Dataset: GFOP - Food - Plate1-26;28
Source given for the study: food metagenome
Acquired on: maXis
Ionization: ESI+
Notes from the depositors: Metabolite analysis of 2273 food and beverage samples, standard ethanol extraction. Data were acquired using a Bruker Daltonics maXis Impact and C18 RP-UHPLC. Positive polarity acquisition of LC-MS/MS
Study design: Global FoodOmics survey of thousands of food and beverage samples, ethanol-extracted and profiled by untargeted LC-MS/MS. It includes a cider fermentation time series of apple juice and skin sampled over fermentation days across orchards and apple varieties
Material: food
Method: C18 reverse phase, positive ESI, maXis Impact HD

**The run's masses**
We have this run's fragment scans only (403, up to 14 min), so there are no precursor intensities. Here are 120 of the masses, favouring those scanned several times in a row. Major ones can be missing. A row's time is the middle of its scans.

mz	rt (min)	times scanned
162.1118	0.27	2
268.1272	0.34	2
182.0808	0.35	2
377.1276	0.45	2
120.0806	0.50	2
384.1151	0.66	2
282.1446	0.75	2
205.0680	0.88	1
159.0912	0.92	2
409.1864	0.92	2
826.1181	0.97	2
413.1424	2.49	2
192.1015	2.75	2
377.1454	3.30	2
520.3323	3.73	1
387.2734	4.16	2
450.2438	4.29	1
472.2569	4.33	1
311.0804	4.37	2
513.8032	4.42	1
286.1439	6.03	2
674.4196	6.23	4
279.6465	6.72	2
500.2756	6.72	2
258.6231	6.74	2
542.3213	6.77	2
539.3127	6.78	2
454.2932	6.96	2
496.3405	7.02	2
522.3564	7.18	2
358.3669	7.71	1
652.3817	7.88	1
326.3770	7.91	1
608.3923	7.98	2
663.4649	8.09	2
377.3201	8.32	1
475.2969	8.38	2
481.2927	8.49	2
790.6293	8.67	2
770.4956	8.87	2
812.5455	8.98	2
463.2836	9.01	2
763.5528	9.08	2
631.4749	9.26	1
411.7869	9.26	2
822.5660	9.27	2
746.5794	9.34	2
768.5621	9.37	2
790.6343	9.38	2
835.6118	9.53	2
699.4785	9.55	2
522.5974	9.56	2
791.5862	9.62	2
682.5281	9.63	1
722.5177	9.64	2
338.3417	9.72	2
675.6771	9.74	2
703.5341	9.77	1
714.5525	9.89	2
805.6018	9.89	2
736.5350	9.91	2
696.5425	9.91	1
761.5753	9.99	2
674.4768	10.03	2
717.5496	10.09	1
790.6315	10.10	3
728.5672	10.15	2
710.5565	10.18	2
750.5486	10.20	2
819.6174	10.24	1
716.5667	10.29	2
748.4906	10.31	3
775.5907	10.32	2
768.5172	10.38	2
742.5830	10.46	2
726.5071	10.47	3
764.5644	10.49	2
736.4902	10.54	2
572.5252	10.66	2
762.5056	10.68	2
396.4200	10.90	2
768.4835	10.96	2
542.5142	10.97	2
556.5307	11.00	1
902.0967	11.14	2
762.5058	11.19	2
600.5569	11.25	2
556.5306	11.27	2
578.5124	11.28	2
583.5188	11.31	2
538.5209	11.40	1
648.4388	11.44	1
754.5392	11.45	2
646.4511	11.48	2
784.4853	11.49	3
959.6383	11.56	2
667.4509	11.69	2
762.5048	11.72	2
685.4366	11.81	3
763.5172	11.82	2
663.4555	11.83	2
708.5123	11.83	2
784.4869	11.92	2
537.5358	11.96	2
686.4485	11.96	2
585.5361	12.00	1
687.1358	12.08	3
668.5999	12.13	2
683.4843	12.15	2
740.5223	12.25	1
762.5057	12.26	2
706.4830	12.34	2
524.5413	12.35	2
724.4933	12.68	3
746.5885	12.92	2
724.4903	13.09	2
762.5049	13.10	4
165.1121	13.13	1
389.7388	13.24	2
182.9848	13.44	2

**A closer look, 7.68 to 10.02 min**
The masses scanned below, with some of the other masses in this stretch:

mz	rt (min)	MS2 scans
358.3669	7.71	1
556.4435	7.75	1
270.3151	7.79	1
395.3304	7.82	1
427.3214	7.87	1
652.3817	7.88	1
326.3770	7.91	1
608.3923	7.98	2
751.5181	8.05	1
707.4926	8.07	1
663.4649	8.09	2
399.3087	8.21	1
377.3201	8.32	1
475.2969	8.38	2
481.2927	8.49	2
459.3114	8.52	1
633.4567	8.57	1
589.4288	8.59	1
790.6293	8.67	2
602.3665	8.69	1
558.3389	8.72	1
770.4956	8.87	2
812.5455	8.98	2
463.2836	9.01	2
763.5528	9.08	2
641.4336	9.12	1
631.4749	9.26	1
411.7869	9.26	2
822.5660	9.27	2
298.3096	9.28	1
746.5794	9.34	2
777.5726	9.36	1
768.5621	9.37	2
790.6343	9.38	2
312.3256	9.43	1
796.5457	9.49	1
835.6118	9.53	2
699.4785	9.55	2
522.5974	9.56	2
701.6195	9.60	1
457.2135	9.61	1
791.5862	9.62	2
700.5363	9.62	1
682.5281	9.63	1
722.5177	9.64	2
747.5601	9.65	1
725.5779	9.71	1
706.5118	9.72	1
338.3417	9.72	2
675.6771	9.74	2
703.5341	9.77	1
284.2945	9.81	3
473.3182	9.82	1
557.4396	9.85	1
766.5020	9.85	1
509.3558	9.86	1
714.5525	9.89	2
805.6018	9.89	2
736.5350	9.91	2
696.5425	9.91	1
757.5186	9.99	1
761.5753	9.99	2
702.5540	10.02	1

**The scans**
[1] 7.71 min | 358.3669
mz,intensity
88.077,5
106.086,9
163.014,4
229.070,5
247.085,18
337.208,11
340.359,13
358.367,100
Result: Composition C22H48NO2+; not identified further. This scan alone may not settle the call.

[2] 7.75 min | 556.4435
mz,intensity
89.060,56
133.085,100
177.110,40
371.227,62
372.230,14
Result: Composition C28H62NO9+; not identified further. This scan alone may not settle the call.

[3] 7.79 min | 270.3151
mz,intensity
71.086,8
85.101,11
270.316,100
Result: Composition C18H40N+; not identified further. Estimated probability 1.00.
Peaks: 71.086 C5H11+; 85.101 C6H13+; 270.316 C18H40N+ (precursor)

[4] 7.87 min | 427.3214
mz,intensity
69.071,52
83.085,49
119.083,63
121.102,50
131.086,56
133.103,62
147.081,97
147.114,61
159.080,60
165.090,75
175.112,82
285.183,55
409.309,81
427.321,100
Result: Composition C28H43O3+; not identified further. Estimated probability 1.00.
Peaks: 83.085 C6H11+; 131.086 C10H11+; 159.080 C11H11O+; 165.090 C10H13O2+; 175.112 C12H15O+; 285.183 C19H25O2+; 409.309 C28H41O2+ (H2O lost); 427.321 C28H43O3+ (precursor)

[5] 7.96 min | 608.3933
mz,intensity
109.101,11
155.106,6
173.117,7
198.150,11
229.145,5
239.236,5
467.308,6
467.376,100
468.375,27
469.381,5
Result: Composition C30H59NO9P+; not identified further.

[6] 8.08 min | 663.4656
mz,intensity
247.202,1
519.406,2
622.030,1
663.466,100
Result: Likely formula C33H68O11 ([M+Na]+, ion C33H68NaO11+). This ion alone may not settle the call. Estimated probability 0.85.
Peaks: 519.406 C32H55O5+; 663.466 C33H68NaO11+ (precursor)

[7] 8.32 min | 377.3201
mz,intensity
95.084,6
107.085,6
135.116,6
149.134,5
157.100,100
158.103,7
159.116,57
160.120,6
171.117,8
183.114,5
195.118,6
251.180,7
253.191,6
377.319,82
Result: Best ion formula, uncertain: C28H41+. Estimated probability 0.75.
Peaks: 95.084 C7H11+; 107.085 C8H11+; 135.116 C10H15+; 157.100 C12H13+; 159.116 C12H15+; 171.117 C13H15+; 251.180 C19H23+; 377.319 C28H41+ (precursor)

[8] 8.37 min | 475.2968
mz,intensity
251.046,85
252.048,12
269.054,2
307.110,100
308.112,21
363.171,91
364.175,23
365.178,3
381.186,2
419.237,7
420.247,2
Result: Likely formula C28H43O4P ([M+H]+, ion C28H44O4P+). Estimated probability 0.90.
Peaks: 251.046 C12H12O4P+; 307.110 C16H20O4P+; 363.171 C20H28O4P+

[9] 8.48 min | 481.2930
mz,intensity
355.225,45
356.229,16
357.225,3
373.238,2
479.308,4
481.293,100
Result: Likely formula C28H42O5 ([M+Na]+, ion C28H42NaO5+). Estimated probability 0.79.
Peaks: 373.238 C23H33O4+; 481.293 C28H42NaO5+ (precursor)

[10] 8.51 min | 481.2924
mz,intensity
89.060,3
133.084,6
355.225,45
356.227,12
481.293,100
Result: Likely formula C28H42O5 ([M+Na]+, ion C28H42NaO5+). Estimated probability 0.83. Class: Prenol lipids.

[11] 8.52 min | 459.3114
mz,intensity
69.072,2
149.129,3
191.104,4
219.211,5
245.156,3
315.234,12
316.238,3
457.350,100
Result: Appears at about the same time as scan 9, and the two masses fit one molecule, C28H42O5, as [M+Na]+ there and [M+H]+ here. That would make the ion C28H43O5+.

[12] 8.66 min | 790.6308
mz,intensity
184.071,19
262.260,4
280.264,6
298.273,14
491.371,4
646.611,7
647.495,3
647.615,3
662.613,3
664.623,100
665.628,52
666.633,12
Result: Composition C44H89NO8P+; not identified further. Estimated probability 0.97.
Peaks: 280.264 C18H34NO+; 298.273 C18H36NO2+; 646.611 C42H80NO3+; 664.623 C42H82NO4+

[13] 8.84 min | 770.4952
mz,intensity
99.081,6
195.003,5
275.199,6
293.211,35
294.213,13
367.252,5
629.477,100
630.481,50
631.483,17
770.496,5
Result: Likely formula C41H72NO10P ([M+H]+, ion C41H73NO10P+). Estimated probability 0.91.
Chance of each structure for C41H72NO10P [M+H]+: CCCCCC1OC1CC=CCCCCCCCC(=O)OCC(COP(=O)(O)OCCN)OC(=O)CCCCCCCCc1oc(CCC)c(C)c1C: 0.08; CCCCCC=CCC1OC1CCCCCCCC(=O)OCC(COP(=O)(O)OCCN)OC(=O)CCCCCCCCc1oc(CCC)c(C)c1C: 0.06; CCCCCC=CCC1OC1CCCCCCCC(=O)OC(COC(=O)CCCCCCCCc1oc(CCC)c(C)c1C)COP(=O)(O)OCCN: 0.04; CCCCCC1OC1CC=CCCCCCCCC(=O)OC(COC(=O)CCCCCCCCc1oc(CCC)c(C)c1C)COP(=O)(O)OCCN: 0.04; not listed: 0.78
Peaks: 99.081 C6H11O+; 275.199 C18H27O2+; 293.211 C18H29O3+; 629.477 C39H65O6+; 770.496 C41H73NO10P+ (precursor)

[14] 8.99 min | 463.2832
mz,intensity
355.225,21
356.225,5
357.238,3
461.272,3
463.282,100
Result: Likely formula C28H40O4 ([M+Na]+, ion C28H40NaO4+). This scan alone may not settle the call. Estimated probability 0.70.
Chance of each structure for C28H40O4 [M+Na]+: Jiangxienone, CC(C)C(C)C=CC(C)C1CCC2C(=CC(=O)OC3(C)CCC=CC3=O)C(=O)CCC21C: 0.30; not listed: 0.70
Peaks: 357.238 C21H34NaO3+; 463.282 C28H40NaO4+ (precursor)

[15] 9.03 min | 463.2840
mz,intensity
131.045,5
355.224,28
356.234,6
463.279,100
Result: Likely formula C28H40O4 ([M+Na]+, ion C28H40NaO4+). Estimated probability 0.72.
Chance of each structure for C28H40O4 [M+Na]+: Jiangxienone, CC(C)C(C)C=CC(C)C1CCC2C(=CC(=O)OC3(C)CCC=CC3=O)C(=O)CCC21C: 0.48; not listed: 0.52

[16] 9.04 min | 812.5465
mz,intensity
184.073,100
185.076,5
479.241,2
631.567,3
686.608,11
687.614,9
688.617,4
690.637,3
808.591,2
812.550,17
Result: Best ion formula, uncertain: C44H79NO10P+. Estimated probability 0.61.
Peaks: 184.073 C5H15NO4P+; 812.550 C44H79NO10P+ (precursor)

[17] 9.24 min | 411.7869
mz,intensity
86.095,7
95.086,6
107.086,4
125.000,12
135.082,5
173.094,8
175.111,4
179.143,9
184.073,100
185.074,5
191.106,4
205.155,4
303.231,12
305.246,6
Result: Low-mass fragments fit 95.086 C7H11+, 86.095 C5H12N+. No confident formula. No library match.

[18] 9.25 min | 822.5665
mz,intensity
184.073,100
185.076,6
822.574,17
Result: Probably PC 38:6;O, C46H80NO9P, as [M+H]+. Estimated probability 0.89.
Peaks: 184.073 C5H15NO4P+

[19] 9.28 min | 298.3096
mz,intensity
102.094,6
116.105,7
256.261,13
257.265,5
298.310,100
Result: Composition C19H40NO+; not identified further. This scan alone may not settle the call.

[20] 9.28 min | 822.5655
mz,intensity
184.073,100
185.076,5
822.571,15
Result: Probably PC 38:6;O, C46H80NO9P, as [M+H]+. Estimated probability 0.89.
Peaks: 184.073 C5H15NO4P+; 822.571 C46H81NO9P+ (precursor)

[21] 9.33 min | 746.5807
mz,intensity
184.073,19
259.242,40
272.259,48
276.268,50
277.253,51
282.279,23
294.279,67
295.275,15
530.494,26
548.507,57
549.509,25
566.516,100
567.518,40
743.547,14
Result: Likely formula C41H79NO10 ([M+H]+, ion C41H80NO10+). Estimated probability 0.97.
Peaks: 259.242 C19H31+; 272.259 C16H34NO2+; 276.268 C19H34N+; 277.253 C19H33O+; 282.279 C18H36NO+; 294.279 C19H36NO+; 566.516 C35H68NO4+

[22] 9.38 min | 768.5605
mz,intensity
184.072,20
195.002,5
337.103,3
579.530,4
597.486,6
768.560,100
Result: Comes out with scan 21, and the two masses fit one molecule, C41H79NO10, as [M+H]+ there and [M+Na]+ here. From this scan alone: Tentatively the lipid SM 37:6;O3 (C42H75N2O7P, [M+NH4]+). This scan alone may not settle the call. Estimated probability 0.69.
Peaks: 579.530 C37H71O4+; 768.560 C42H79N3O7P+ (precursor)

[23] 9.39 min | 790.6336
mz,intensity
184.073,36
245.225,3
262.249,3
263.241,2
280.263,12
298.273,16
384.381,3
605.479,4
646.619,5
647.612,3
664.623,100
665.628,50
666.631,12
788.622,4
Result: Composition C44H89NO8P+; not identified further. Estimated probability 0.97.
Peaks: 184.073 C5H15NO4P+; 280.263 C18H34NO+; 298.273 C18H36NO2+; 664.623 C42H82NO4+

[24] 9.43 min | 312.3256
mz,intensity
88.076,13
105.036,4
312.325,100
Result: Best ion formula, uncertain: C20H42NO+. Estimated probability 0.74.
Peaks: 88.076 C4H10NO+; 312.325 C20H42NO+ (precursor)

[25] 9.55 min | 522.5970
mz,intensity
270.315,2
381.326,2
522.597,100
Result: Composition C36H76N+; not identified further. This scan alone may not settle the call.

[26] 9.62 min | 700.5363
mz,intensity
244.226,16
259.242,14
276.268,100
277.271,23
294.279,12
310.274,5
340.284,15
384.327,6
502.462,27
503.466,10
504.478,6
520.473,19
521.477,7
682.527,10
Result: [M+H]+ of HexCer 33:2;O3, C39H73NO9. Estimated probability 0.94.
Peaks: 244.226 C14H30NO2+; 259.242 C19H31+; 276.268 C19H34N+; 294.279 C19H36NO+; 310.274 C19H36NO2+; 340.284 C20H38NO3+; 384.327 C26H42NO+; 502.462 C33H60NO2+; 504.478 C33H62NO2+; 520.473 C33H62NO3+; 682.527 C39H72NO8+ (H2O lost)

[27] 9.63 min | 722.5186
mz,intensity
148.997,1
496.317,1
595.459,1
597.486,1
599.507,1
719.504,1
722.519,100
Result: Elutes with scan 26, and together they fit one molecule, C39H73NO9, as [M+H]+ there and [M+Na]+ here. The ion is then C39H73NNaO9+.

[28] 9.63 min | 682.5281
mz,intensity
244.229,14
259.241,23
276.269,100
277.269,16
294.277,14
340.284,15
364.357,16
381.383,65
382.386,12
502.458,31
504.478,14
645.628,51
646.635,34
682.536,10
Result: Comes out with scan 26, and the two masses fit one molecule, C39H73NO9, as [M+H]+ there and [M+H-H2O]+ here. So this ion is probably C39H72NO8+.
Peaks: 259.241 C19H31+; 276.269 C19H34N+; 294.277 C19H36NO+; 340.284 C20H38NO3+; 364.357 C24H46NO+; 504.478 C33H62NO2+

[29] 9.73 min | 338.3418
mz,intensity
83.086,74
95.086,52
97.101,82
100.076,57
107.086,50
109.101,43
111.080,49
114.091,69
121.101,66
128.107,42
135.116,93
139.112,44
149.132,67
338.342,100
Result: Composition C22H44NO+; not identified further. Estimated probability 1.00. Class: Fatty Acyls.
Peaks: 83.086 C6H11+; 95.086 C7H11+; 97.101 C7H13+; 100.076 C5H10NO+; 107.086 C8H11+; 109.101 C8H13+; 111.080 C7H11O+; 114.091 C6H12NO+; 121.101 C9H13+; 128.107 C7H14NO+; 135.116 C10H15+; 139.112 C9H15O+; 149.132 C11H17+; 338.342 C22H44NO+ (precursor)

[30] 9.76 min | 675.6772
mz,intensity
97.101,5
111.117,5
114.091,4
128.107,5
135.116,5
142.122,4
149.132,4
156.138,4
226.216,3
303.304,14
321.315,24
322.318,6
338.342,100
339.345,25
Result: Composition C44H87N2O2+; not identified further. Estimated probability 1.00.
Peaks: 97.101 C7H13+; 111.117 C8H15+; 114.091 C6H12NO+; 128.107 C7H14NO+; 135.116 C10H15+; 142.122 C8H16NO+; 149.132 C11H17+; 156.138 C9H18NO+; 303.304 C22H39+; 321.315 C22H41O+; 338.342 C22H44NO+

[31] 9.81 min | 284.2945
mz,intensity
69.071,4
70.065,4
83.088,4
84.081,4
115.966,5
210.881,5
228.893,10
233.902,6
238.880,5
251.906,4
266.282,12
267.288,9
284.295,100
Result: Likely formula C18H37NO ([M+H]+, ion C18H38NO+).

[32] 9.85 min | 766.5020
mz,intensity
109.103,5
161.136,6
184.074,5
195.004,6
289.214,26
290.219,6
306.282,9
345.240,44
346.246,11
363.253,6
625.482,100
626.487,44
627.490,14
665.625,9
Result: Best ion formula, uncertain: C42H73NO9P+. Estimated probability 0.77.
Peaks: 184.074 C5H15NO4P+; 289.214 C19H29O2+; 345.240 C22H33O3+; 363.253 C22H35O4+; 625.482 C40H65O5+

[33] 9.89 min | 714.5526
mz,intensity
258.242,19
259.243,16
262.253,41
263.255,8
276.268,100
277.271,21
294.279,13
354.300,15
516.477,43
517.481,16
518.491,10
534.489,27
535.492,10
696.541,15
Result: Likely formula C40H75NO9 ([M+H]+, ion C40H76NO9+). Estimated probability 0.98.
Peaks: 258.242 C15H32NO2+; 259.243 C19H31+; 262.253 C18H32N+; 276.268 C19H34N+; 294.279 C19H36NO+; 354.300 C21H40NO3+; 516.477 C34H62NO2+; 518.491 C34H64NO2+; 534.489 C34H64NO3+; 696.541 C40H74NO8+ (H2O lost)

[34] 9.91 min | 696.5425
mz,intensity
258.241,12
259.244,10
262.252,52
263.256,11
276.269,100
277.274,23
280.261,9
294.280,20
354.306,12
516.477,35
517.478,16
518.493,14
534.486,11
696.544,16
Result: Comes out with scan 33, and the two masses fit one molecule, C40H75NO9, as [M+H]+ there and [M+H-H2O]+ here. From this scan alone: Tentatively the lipid HexCer 34:3;O2 (C40H73NO8, [M+H]+). Estimated probability 0.56.
Peaks: 258.241 C15H32NO2+; 262.252 C18H32N+; 276.269 C19H34N+; 294.280 C19H36NO+; 516.477 C34H62NO2+; 518.493 C34H64NO2+; 534.486 C34H64NO3+; 696.544 C40H74NO8+ (precursor)

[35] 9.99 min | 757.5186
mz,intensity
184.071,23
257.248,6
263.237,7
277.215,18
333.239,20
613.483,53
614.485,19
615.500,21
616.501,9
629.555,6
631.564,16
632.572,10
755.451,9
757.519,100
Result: No confident formula. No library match.

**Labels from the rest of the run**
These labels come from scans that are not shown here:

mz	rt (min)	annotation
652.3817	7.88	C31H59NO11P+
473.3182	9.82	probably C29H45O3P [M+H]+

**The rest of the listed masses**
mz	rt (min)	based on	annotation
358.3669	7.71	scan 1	probably C22H48NO2+
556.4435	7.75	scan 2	probably C28H62NO9+
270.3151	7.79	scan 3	C18H40N+
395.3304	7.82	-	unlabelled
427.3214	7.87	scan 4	C28H43O3+
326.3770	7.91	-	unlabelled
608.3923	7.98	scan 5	probably C30H59NO9P+
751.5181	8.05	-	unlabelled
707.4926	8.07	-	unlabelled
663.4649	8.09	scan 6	probably C33H68O11 [M+Na]+
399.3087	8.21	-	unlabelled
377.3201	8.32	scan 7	tentatively C28H41+
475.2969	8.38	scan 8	probably C28H43O4P [M+H]+
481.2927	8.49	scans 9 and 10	probably C28H42O5 [M+Na]+
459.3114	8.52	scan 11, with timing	probably [M+H]+ of the molecule that gives 481.2927 (C28H42O5)
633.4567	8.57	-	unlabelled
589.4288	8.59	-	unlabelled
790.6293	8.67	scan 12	C44H89NO8P+
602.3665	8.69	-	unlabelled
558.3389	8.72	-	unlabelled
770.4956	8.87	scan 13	probably C41H72NO10P [M+H]+
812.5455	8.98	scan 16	tentatively C44H79NO10P+
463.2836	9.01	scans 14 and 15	probably C28H40O4 [M+Na]+
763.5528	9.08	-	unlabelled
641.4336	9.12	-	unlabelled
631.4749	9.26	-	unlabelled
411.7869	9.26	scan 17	unlabelled
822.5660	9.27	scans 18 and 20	likely PC 38:6;O, C46H80NO9P [M+H]+
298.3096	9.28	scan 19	probably C19H40NO+
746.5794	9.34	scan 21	probably C41H79NO10 [M+H]+
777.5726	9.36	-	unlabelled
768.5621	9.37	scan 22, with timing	tentatively SM 37:6;O3, C42H75N2O7P [M+NH4]+, though it may just be [M+Na]+ of the molecule that gives 746.5794 (C41H79NO10)
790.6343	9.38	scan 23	C44H89NO8P+
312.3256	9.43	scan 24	tentatively C20H42NO+
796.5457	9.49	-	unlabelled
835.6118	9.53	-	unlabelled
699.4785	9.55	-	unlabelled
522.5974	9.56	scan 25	probably C36H76N+
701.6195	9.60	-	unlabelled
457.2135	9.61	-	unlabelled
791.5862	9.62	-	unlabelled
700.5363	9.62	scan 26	HexCer 33:2;O3, C39H73NO9 [M+H]+
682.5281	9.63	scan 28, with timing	probably [M+H-H2O]+ of the molecule that gives 700.5363 (HexCer 33:2;O3)
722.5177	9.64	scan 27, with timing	probably [M+Na]+ of the molecule that gives 700.5363 (HexCer 33:2;O3)
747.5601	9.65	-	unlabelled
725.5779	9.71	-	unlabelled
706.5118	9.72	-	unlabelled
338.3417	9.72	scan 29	C22H44NO+
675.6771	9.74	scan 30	C44H87N2O2+
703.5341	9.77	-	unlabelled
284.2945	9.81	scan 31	probably C18H37NO [M+H]+
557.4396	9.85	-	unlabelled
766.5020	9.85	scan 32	tentatively C42H73NO9P+
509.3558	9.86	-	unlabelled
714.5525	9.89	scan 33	probably C40H75NO9 [M+H]+
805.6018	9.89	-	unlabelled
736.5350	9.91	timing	probably [M+Na]+ of the molecule that gives 714.5525 (C40H75NO9)
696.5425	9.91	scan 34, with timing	tentatively HexCer 34:3;O2, C40H73NO8 [M+H]+, though it may just be [M+H-H2O]+ of the molecule that gives 714.5525 (C40H75NO9)
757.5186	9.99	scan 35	unlabelled
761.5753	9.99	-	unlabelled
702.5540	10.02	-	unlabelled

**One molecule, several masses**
- At 8.49 min, 2 masses probably come from one molecule, C28H42O5: 481.2927 [M+Na]+ and 459.3114 [M+H]+.
- At 9.62 min, 3 masses probably come from one molecule, HexCer 33:2;O3 (C39H73NO9): 700.5363 [M+H]+, 722.5177 [M+Na]+ and 682.5281 [M+H-H2O]+.
- At 9.89 min, 2 masses probably come from one molecule, C40H75NO9: 714.5525 [M+H]+ and 736.5350 [M+Na]+.